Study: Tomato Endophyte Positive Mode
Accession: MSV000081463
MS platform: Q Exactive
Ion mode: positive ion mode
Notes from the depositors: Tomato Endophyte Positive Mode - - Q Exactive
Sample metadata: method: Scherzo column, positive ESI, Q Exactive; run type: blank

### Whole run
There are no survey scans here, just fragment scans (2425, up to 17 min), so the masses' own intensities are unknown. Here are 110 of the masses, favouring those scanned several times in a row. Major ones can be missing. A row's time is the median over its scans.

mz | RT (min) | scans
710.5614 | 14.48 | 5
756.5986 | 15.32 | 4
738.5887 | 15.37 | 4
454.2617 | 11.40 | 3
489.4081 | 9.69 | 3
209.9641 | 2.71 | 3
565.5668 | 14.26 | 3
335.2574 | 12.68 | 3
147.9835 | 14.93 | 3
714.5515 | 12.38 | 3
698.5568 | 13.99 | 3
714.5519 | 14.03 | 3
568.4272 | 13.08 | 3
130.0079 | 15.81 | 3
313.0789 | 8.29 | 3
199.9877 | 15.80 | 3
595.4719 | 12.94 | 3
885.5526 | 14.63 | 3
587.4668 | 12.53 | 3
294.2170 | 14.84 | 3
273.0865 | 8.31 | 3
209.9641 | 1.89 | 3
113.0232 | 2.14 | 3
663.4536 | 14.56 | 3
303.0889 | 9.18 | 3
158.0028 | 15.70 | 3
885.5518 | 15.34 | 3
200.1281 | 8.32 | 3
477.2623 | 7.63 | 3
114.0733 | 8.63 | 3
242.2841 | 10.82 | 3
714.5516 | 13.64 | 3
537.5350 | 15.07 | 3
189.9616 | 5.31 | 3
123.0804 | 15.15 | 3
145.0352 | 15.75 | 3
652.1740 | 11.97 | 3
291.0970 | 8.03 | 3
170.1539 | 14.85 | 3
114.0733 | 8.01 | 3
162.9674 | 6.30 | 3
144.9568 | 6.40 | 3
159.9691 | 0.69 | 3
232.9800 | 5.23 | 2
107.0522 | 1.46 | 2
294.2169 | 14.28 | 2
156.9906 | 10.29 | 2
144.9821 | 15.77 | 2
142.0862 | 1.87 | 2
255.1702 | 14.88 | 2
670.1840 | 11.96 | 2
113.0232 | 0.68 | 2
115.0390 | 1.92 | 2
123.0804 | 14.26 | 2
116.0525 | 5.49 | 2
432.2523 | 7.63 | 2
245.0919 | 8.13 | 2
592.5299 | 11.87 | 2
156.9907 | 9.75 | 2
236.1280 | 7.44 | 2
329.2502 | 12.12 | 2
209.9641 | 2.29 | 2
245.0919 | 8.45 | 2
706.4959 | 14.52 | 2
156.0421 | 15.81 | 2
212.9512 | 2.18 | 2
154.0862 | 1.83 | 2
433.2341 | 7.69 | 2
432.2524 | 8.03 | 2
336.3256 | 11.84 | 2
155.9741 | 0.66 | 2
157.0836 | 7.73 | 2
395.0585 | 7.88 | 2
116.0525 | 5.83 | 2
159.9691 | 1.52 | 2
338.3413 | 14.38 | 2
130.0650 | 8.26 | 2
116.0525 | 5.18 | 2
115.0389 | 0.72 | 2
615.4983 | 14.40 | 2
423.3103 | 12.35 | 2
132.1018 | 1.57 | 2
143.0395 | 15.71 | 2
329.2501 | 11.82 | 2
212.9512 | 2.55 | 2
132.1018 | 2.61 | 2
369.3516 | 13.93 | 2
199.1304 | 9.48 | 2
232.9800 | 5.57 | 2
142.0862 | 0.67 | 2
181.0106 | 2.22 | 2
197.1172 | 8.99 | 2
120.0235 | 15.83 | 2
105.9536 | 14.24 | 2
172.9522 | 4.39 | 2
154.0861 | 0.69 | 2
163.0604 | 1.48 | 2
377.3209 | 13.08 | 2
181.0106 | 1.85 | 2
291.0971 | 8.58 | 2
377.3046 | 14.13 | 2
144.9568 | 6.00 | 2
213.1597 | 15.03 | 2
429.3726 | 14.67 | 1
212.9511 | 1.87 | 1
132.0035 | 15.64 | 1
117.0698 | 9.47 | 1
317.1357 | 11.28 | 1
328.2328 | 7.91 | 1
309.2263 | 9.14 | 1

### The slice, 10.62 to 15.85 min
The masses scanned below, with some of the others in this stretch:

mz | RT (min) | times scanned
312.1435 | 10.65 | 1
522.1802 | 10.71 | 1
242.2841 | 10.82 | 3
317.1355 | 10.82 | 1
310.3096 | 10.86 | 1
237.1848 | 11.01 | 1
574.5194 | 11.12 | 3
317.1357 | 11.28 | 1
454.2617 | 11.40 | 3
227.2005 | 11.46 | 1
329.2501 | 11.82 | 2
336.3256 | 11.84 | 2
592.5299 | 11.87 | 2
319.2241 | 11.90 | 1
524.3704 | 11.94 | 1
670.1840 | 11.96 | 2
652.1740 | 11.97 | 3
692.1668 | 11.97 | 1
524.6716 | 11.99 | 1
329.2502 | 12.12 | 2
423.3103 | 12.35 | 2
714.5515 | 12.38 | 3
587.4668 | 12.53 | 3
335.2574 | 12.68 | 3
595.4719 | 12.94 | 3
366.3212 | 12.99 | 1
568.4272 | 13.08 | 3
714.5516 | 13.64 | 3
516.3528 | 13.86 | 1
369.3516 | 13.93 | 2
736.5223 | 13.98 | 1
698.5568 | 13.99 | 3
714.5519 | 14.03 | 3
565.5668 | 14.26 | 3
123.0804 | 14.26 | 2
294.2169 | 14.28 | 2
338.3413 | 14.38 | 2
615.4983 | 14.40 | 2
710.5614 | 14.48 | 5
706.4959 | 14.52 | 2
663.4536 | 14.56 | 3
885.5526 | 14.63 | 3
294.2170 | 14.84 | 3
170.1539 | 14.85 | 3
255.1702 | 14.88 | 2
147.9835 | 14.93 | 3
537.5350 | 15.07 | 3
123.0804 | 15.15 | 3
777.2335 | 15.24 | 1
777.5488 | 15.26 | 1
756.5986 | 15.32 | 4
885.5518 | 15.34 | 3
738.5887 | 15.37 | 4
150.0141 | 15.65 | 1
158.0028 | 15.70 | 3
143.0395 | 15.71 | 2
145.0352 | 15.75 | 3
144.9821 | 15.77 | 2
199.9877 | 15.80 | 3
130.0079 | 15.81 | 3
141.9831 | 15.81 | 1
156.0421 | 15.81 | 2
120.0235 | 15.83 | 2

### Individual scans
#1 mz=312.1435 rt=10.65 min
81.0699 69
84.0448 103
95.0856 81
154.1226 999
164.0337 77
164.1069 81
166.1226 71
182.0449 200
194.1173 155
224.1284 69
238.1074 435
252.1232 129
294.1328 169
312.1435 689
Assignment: Formula C15H21NO6 ([M+H]+), rings plus double bonds: 6. No structure assigned.
Peak assignments:
312.1435 C15H22NO6+ precursor
294.1328 C15H20NO5+ (loss of H2O)
252.1232 C13H18NO4+ (loss of C2H4O2)
238.1074 C12H16NO4+ (loss of C3H6O2)
224.1284 C12H18NO3+ (loss of C3H4O3)
194.1173 C11H16NO2+
182.0449 C8H8NO4+
166.1226 C10H16NO+
164.1069 C10H14NO+
164.0337 C8H6NO3+
154.1226 C9H16NO+
95.0856 C7H11+
84.0448 C4H6NO+
81.0699 C6H9+

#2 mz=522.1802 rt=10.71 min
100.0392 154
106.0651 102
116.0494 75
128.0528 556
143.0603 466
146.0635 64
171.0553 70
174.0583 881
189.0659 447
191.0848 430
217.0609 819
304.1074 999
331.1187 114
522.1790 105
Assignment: Ion C26H28N5O5S+, likely [M+H]+ of C26H27N5O5S; structure open. Estimated probability 0.91.
Peak assignments:
522.1790 C26H28N5O5S+ precursor
331.1187 C19H15N4O2+
189.0659 C10H9N2O2+
174.0583 C7H12NO2S+
146.0635 C6H12NOS+
143.0603 C9H7N2+
128.0528 C6H10NS+
116.0494 C8H6N+
106.0651 C7H8N+
100.0392 C4H6NO2+

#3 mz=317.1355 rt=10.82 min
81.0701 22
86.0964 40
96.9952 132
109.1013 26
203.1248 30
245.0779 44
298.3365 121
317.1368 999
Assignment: By mass alone: 109.1013 C8H13+, 86.0964 C5H12N+, 81.0701 C6H9+. No confident formula. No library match.

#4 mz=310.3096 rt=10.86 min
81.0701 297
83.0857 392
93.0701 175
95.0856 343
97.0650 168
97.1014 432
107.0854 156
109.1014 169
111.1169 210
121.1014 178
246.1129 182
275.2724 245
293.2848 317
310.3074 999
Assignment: Level 3: related to the [M+H]+ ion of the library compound, NCCCCCCCCCCCCCCCC(=O)C1CCCCC1, with -C2H4 (-28.0313 Da). So [M+H]+ of C20H39NO. Likely change: C2H4 fewer (chain two carbons shorter). Treat the relationship as a lead only.
Peak assignments:
310.3074 C20H40NO+ precursor
293.2848 C20H37O+ (loss of NH3)
275.2724 C20H35+ (loss of H2O + NH3)
121.1014 C9H13+
111.1169 C8H15+
109.1014 C8H13+
107.0854 C8H11+
97.1014 C7H13+
97.0650 C6H9O+
95.0856 C7H11+
93.0701 C7H9+
83.0857 C6H11+
81.0701 C6H9+

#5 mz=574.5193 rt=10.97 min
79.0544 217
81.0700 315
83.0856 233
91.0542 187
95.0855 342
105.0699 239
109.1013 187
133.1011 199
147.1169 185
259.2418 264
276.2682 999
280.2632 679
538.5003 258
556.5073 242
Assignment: Likely the lipid Cer 37:4;O2 (C37H67NO3, [M+H]+). Estimated probability 0.77.
Peak assignments:
556.5073 C37H66NO2+ (loss of H2O)
280.2632 C18H34NO+
276.2682 C19H34N+
259.2418 C19H31+
147.1169 C11H15+
133.1011 C10H13+
109.1013 C8H13+
105.0699 C8H9+
95.0855 C7H11+
91.0542 C7H7+
83.0856 C6H11+
81.0700 C6H9+
79.0544 C6H7+

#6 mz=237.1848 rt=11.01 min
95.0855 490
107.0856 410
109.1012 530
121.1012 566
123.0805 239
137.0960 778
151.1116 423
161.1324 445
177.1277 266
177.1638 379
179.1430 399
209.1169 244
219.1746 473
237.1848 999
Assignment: Composition C15H25O2+; not identified further. Estimated probability 1.00.
Peak assignments:
237.1848 C15H25O2+ precursor
219.1746 C15H23O+ (loss of H2O)
179.1430 C12H19O+ (loss of C3H6O)
177.1638 C13H21+ (loss of C2H4O2)
177.1277 C12H17O+ (loss of C3H8O)
161.1324 C12H17+ (loss of C3H8O2)
151.1116 C10H15O+ (loss of C5H10O)
137.0960 C9H13O+
123.0805 C8H11O+
121.1012 C9H13+
109.1012 C8H13+
107.0856 C8H11+
95.0855 C7H11+

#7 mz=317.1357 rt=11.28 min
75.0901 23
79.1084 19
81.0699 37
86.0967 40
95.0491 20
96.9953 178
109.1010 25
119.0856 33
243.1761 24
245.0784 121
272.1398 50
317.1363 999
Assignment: By mass alone: 119.0856 C9H11+, 109.1010 C8H13+, 95.0491 C6H7O+, 86.0967 C5H12N+, 81.0699 C6H9+. No confident formula. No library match.

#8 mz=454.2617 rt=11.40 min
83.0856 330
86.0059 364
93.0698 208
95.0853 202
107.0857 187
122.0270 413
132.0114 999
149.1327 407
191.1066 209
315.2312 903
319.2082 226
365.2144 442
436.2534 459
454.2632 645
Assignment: Composition C24H40NO5S+; not identified further. Estimated probability 0.98.
Peak assignments:
454.2632 C24H40NO5S+ precursor
365.2144 C21H33O3S+ (loss of C3H7NO2)
319.2082 C20H31OS+
315.2312 C21H31O2+
191.1066 C12H15O2+
149.1327 C11H17+
132.0114 C4H6NO2S+
122.0270 C3H8NO2S+
107.0857 C8H11+
95.0853 C7H11+
93.0698 C7H9+
86.0059 C3H4NS+
83.0856 C6H11+
Possible structures for C24H39NO5S [M+H]+ (probability):
CC(C)C(C)C=CC(C)C1CCC2C(C(SCC(N)C(=O)O)C(=O)O)C(=O)CCC12C (in silico): 0.12
none of these: 0.88

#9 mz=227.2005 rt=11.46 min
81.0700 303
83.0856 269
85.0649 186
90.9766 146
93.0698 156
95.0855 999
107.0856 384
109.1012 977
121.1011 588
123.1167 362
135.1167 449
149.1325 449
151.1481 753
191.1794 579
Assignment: Composition C14H27O2+; not identified further. Estimated probability 1.00.
Peak assignments:
191.1794 C14H23+ (loss of 2 H2O)
151.1481 C11H19+ (loss of C3H8O2)
149.1325 C11H17+
123.1167 C9H15+
121.1011 C9H13+
109.1012 C8H13+
107.0856 C8H11+
95.0855 C7H11+
93.0698 C7H9+
85.0649 C5H9O+
83.0856 C6H11+
81.0700 C6H9+

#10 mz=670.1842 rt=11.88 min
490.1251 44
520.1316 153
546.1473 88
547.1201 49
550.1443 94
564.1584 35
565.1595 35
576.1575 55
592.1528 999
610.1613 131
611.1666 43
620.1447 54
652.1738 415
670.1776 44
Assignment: Formula C29H35BrF3N5O5 ([M+H]+), rings plus double bonds: 13. No structure assigned.
Peak assignments:
670.1776 C29H36BrF3N5O5+ precursor
652.1738 C29H34BrF3N5O4+ (loss of H2O)
610.1613 C27H33BrF2N4O5+•
592.1528 C27H30BrF3N5O2+ (loss of C2H6O3)
550.1443 C27H29BrN5O3+
547.1201 C27H27BrF3N2O2+

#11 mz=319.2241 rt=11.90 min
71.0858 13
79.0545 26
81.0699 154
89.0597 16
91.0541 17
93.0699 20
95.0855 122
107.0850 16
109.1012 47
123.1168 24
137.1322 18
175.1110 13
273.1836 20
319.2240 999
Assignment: Composition C18H32NaO3+; not identified further. This ion alone may not settle the call. Estimated probability 0.95.
Peak assignments:
319.2240 C18H32NaO3+ precursor
175.1110 C12H15O+
137.1322 C10H17+
123.1168 C9H15+
109.1012 C8H13+
107.0850 C8H11+
95.0855 C7H11+
93.0699 C7H9+
91.0541 C7H7+
81.0699 C6H9+
79.0545 C6H7+
71.0858 C5H11+

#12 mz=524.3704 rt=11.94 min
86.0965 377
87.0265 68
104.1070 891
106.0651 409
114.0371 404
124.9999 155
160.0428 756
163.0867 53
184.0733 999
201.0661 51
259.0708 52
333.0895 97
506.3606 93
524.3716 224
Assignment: Lipid: LPC 18:0 (C26H54NO7P, [M+H]+).
Peak assignments:
524.3716 C26H55NO7P+ precursor
506.3606 C26H53NO6P+ (loss of H2O)
184.0733 C5H15NO4P+
124.9999 C2H6O4P+
106.0651 C7H8N+
104.1070 C5H14NO+
86.0965 C5H12N+

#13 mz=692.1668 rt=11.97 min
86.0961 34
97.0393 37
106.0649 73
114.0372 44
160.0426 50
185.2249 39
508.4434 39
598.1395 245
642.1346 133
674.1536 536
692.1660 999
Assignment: Elutes with scan 10, and the two masses fit one molecule, C29H35BrF3N5O5, as [M+H]+ there and [M+Na]+ here. Without that clue: By mass alone: 106.0649 C7H8N+, 97.0393 C4H5N2O+, 86.0961 C5H12N+. No confident formula. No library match.

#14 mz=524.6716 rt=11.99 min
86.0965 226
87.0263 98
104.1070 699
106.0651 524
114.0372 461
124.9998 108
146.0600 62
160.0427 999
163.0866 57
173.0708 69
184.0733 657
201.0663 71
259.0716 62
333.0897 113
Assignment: By mass alone: 106.0651 C7H8N+, 104.1070 C5H14NO+, 86.0965 C5H12N+. No confident formula. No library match.

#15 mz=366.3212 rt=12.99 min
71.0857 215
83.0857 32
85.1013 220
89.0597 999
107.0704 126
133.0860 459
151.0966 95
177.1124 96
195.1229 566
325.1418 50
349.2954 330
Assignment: Ion C19H44NO5+, likely [M+NH4]+ of C19H40O5; structure open. Estimated probability 0.98.
Peak assignments:
349.2954 C19H41O5+ (loss of NH3)
195.1229 C8H19O5+
151.0966 C6H15O4+
107.0704 C4H11O3+
85.1013 C6H13+
71.0857 C5H11+
Possible structures for C19H40O5 [M+NH4]+ (probability):
2-[2-[2-(2-undecoxyethoxy)ethoxy]ethoxy]ethanol, CCCCCCCCCCCOCCOCCOCCOCCO: 0.49
none of these: 0.51

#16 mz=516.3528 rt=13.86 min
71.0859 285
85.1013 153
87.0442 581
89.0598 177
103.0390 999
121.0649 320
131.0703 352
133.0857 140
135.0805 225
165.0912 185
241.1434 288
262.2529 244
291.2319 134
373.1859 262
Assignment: Composition C27H50NO8+; not identified further. Estimated probability 0.99.
Peak assignments:
373.1859 C18H29O8+
291.2319 C19H31O2+
262.2529 C18H32N+
241.1434 C13H21O4+
165.0912 C10H13O2+
135.0805 C9H11O+
131.0703 C6H11O3+
121.0649 C8H9O+
103.0390 C4H7O3+
87.0442 C4H7O2+
85.1013 C6H13+
71.0859 C5H11+

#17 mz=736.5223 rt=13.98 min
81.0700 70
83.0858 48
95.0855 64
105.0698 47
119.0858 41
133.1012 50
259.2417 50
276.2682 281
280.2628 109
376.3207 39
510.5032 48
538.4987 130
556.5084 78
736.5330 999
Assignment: By mass alone: 133.1012 C10H13+, 119.0858 C9H11+, 105.0698 C8H9+, 95.0855 C7H11+, 83.0858 C6H11+, 81.0700 C6H9+. No confident formula. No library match.

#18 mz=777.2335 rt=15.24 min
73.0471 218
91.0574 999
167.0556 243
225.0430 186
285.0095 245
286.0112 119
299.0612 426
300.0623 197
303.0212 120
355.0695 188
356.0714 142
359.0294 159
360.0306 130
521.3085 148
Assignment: Likely siloxane background ion. Estimated probability 0.95.

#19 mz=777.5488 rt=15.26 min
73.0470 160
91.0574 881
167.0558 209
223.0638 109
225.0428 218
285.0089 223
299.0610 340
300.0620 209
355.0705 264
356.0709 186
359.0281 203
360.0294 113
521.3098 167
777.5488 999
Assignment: Likely siloxane background ion. Estimated probability 0.95.

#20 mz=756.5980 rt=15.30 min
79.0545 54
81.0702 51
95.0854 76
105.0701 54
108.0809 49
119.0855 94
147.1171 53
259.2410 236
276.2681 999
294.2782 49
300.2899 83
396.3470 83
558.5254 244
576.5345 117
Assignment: Ion C43H82NO9+, likely [M+H]+ of C43H81NO9; structure open. Estimated probability 0.99.
Peak assignments:
576.5345 C37H70NO3+
558.5254 C37H68NO2+
396.3470 C24H46NO3+
300.2899 C18H38NO2+
294.2782 C19H36NO+
276.2681 C19H34N+
147.1171 C11H15+
119.0855 C9H11+
108.0809 C7H10N+
105.0701 C8H9+
95.0854 C7H11+
81.0702 C6H9+
79.0545 C6H7+

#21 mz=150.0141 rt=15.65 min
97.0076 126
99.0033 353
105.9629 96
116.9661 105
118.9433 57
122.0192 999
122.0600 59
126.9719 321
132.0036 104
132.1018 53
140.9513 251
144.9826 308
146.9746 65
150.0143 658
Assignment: Neutral losses: H2O to 132.0036, CO to 122.0192. No confident formula. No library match.

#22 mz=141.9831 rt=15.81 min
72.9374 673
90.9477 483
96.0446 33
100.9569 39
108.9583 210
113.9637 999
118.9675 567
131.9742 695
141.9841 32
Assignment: Likely inorganic or metal-containing ion. Estimated probability 0.80.

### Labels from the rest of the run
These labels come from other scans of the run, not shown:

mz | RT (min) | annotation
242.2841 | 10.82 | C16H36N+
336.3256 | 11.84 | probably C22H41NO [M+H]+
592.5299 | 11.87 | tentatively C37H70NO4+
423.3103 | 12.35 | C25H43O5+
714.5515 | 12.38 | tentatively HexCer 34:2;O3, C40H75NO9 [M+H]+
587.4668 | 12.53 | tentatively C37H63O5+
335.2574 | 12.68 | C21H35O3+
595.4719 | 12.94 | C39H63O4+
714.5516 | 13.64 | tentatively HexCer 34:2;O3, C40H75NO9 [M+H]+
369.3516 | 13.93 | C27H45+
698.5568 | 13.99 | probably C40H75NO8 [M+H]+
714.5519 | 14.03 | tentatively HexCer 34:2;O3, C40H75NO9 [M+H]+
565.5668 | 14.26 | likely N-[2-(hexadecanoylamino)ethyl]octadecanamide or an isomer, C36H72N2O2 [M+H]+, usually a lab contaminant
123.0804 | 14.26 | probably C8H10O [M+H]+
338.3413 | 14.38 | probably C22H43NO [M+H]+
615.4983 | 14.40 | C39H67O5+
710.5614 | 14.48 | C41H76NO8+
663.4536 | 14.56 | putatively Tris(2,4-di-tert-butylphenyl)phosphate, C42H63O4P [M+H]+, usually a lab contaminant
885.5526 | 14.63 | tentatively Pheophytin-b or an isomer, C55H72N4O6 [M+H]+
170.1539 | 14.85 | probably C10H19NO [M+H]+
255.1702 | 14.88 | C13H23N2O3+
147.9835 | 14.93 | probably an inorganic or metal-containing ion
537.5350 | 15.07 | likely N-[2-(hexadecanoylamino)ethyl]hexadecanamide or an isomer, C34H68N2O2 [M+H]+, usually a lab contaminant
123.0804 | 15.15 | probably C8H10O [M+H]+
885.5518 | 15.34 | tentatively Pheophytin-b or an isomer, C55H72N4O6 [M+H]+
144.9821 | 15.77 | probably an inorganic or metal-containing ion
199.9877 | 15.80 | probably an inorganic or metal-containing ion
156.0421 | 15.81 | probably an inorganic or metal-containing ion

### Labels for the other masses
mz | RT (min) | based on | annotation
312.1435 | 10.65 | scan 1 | probably C15H21NO6 [M+H]+
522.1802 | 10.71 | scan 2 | probably C26H27N5O5S [M+H]+
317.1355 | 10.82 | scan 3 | not assigned
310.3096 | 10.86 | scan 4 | probably C20H39NO [M+H]+
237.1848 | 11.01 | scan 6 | C15H25O2+
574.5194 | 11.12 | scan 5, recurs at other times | likely Cer 37:4;O2, C37H67NO3 [M+H]+ (perhaps background, or a peak's tail)
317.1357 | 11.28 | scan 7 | not assigned
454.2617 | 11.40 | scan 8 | C24H40NO5S+
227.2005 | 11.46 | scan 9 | C14H27O2+
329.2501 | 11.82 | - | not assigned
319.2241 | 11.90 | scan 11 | probably C18H32NaO3+
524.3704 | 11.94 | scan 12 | LPC 18:0, C26H54NO7P [M+H]+
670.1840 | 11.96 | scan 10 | probably C29H35BrF3N5O5 [M+H]+
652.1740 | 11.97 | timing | probably [M+H-H2O]+ of the molecule that gives 670.1840 (C29H35BrF3N5O5)
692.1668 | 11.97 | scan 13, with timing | probably [M+Na]+ of the molecule that gives 670.1840 (C29H35BrF3N5O5)
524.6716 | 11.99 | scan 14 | not assigned
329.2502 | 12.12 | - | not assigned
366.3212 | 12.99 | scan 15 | probably C19H40O5 [M+NH4]+
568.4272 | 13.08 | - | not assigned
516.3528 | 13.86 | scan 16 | C27H50NO8+
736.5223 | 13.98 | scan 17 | not assigned
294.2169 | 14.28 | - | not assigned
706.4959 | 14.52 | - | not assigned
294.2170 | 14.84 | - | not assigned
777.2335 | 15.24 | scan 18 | probably a siloxane background ion
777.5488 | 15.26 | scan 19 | probably a siloxane background ion
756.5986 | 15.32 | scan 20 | probably C43H81NO9 [M+H]+
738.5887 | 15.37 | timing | probably [M+H-H2O]+ of the molecule that gives 756.5986 (C43H81NO9)
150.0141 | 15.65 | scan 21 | not assigned
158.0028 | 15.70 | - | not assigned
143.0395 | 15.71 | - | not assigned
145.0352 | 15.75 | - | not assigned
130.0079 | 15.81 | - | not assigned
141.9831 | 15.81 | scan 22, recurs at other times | probably an inorganic or metal-containing ion (perhaps background, or a peak's tail)
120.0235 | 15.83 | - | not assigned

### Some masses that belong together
- At 11.96 min, 3 masses probably come from one molecule, C29H35BrF3N5O5: 670.1840 [M+H]+, 692.1668 [M+Na]+ and 652.1740 [M+H-H2O]+.
- At 15.32 min, 2 masses probably come from one molecule, C43H81NO9: 756.5986 [M+H]+ and 738.5887 [M+H-H2O]+.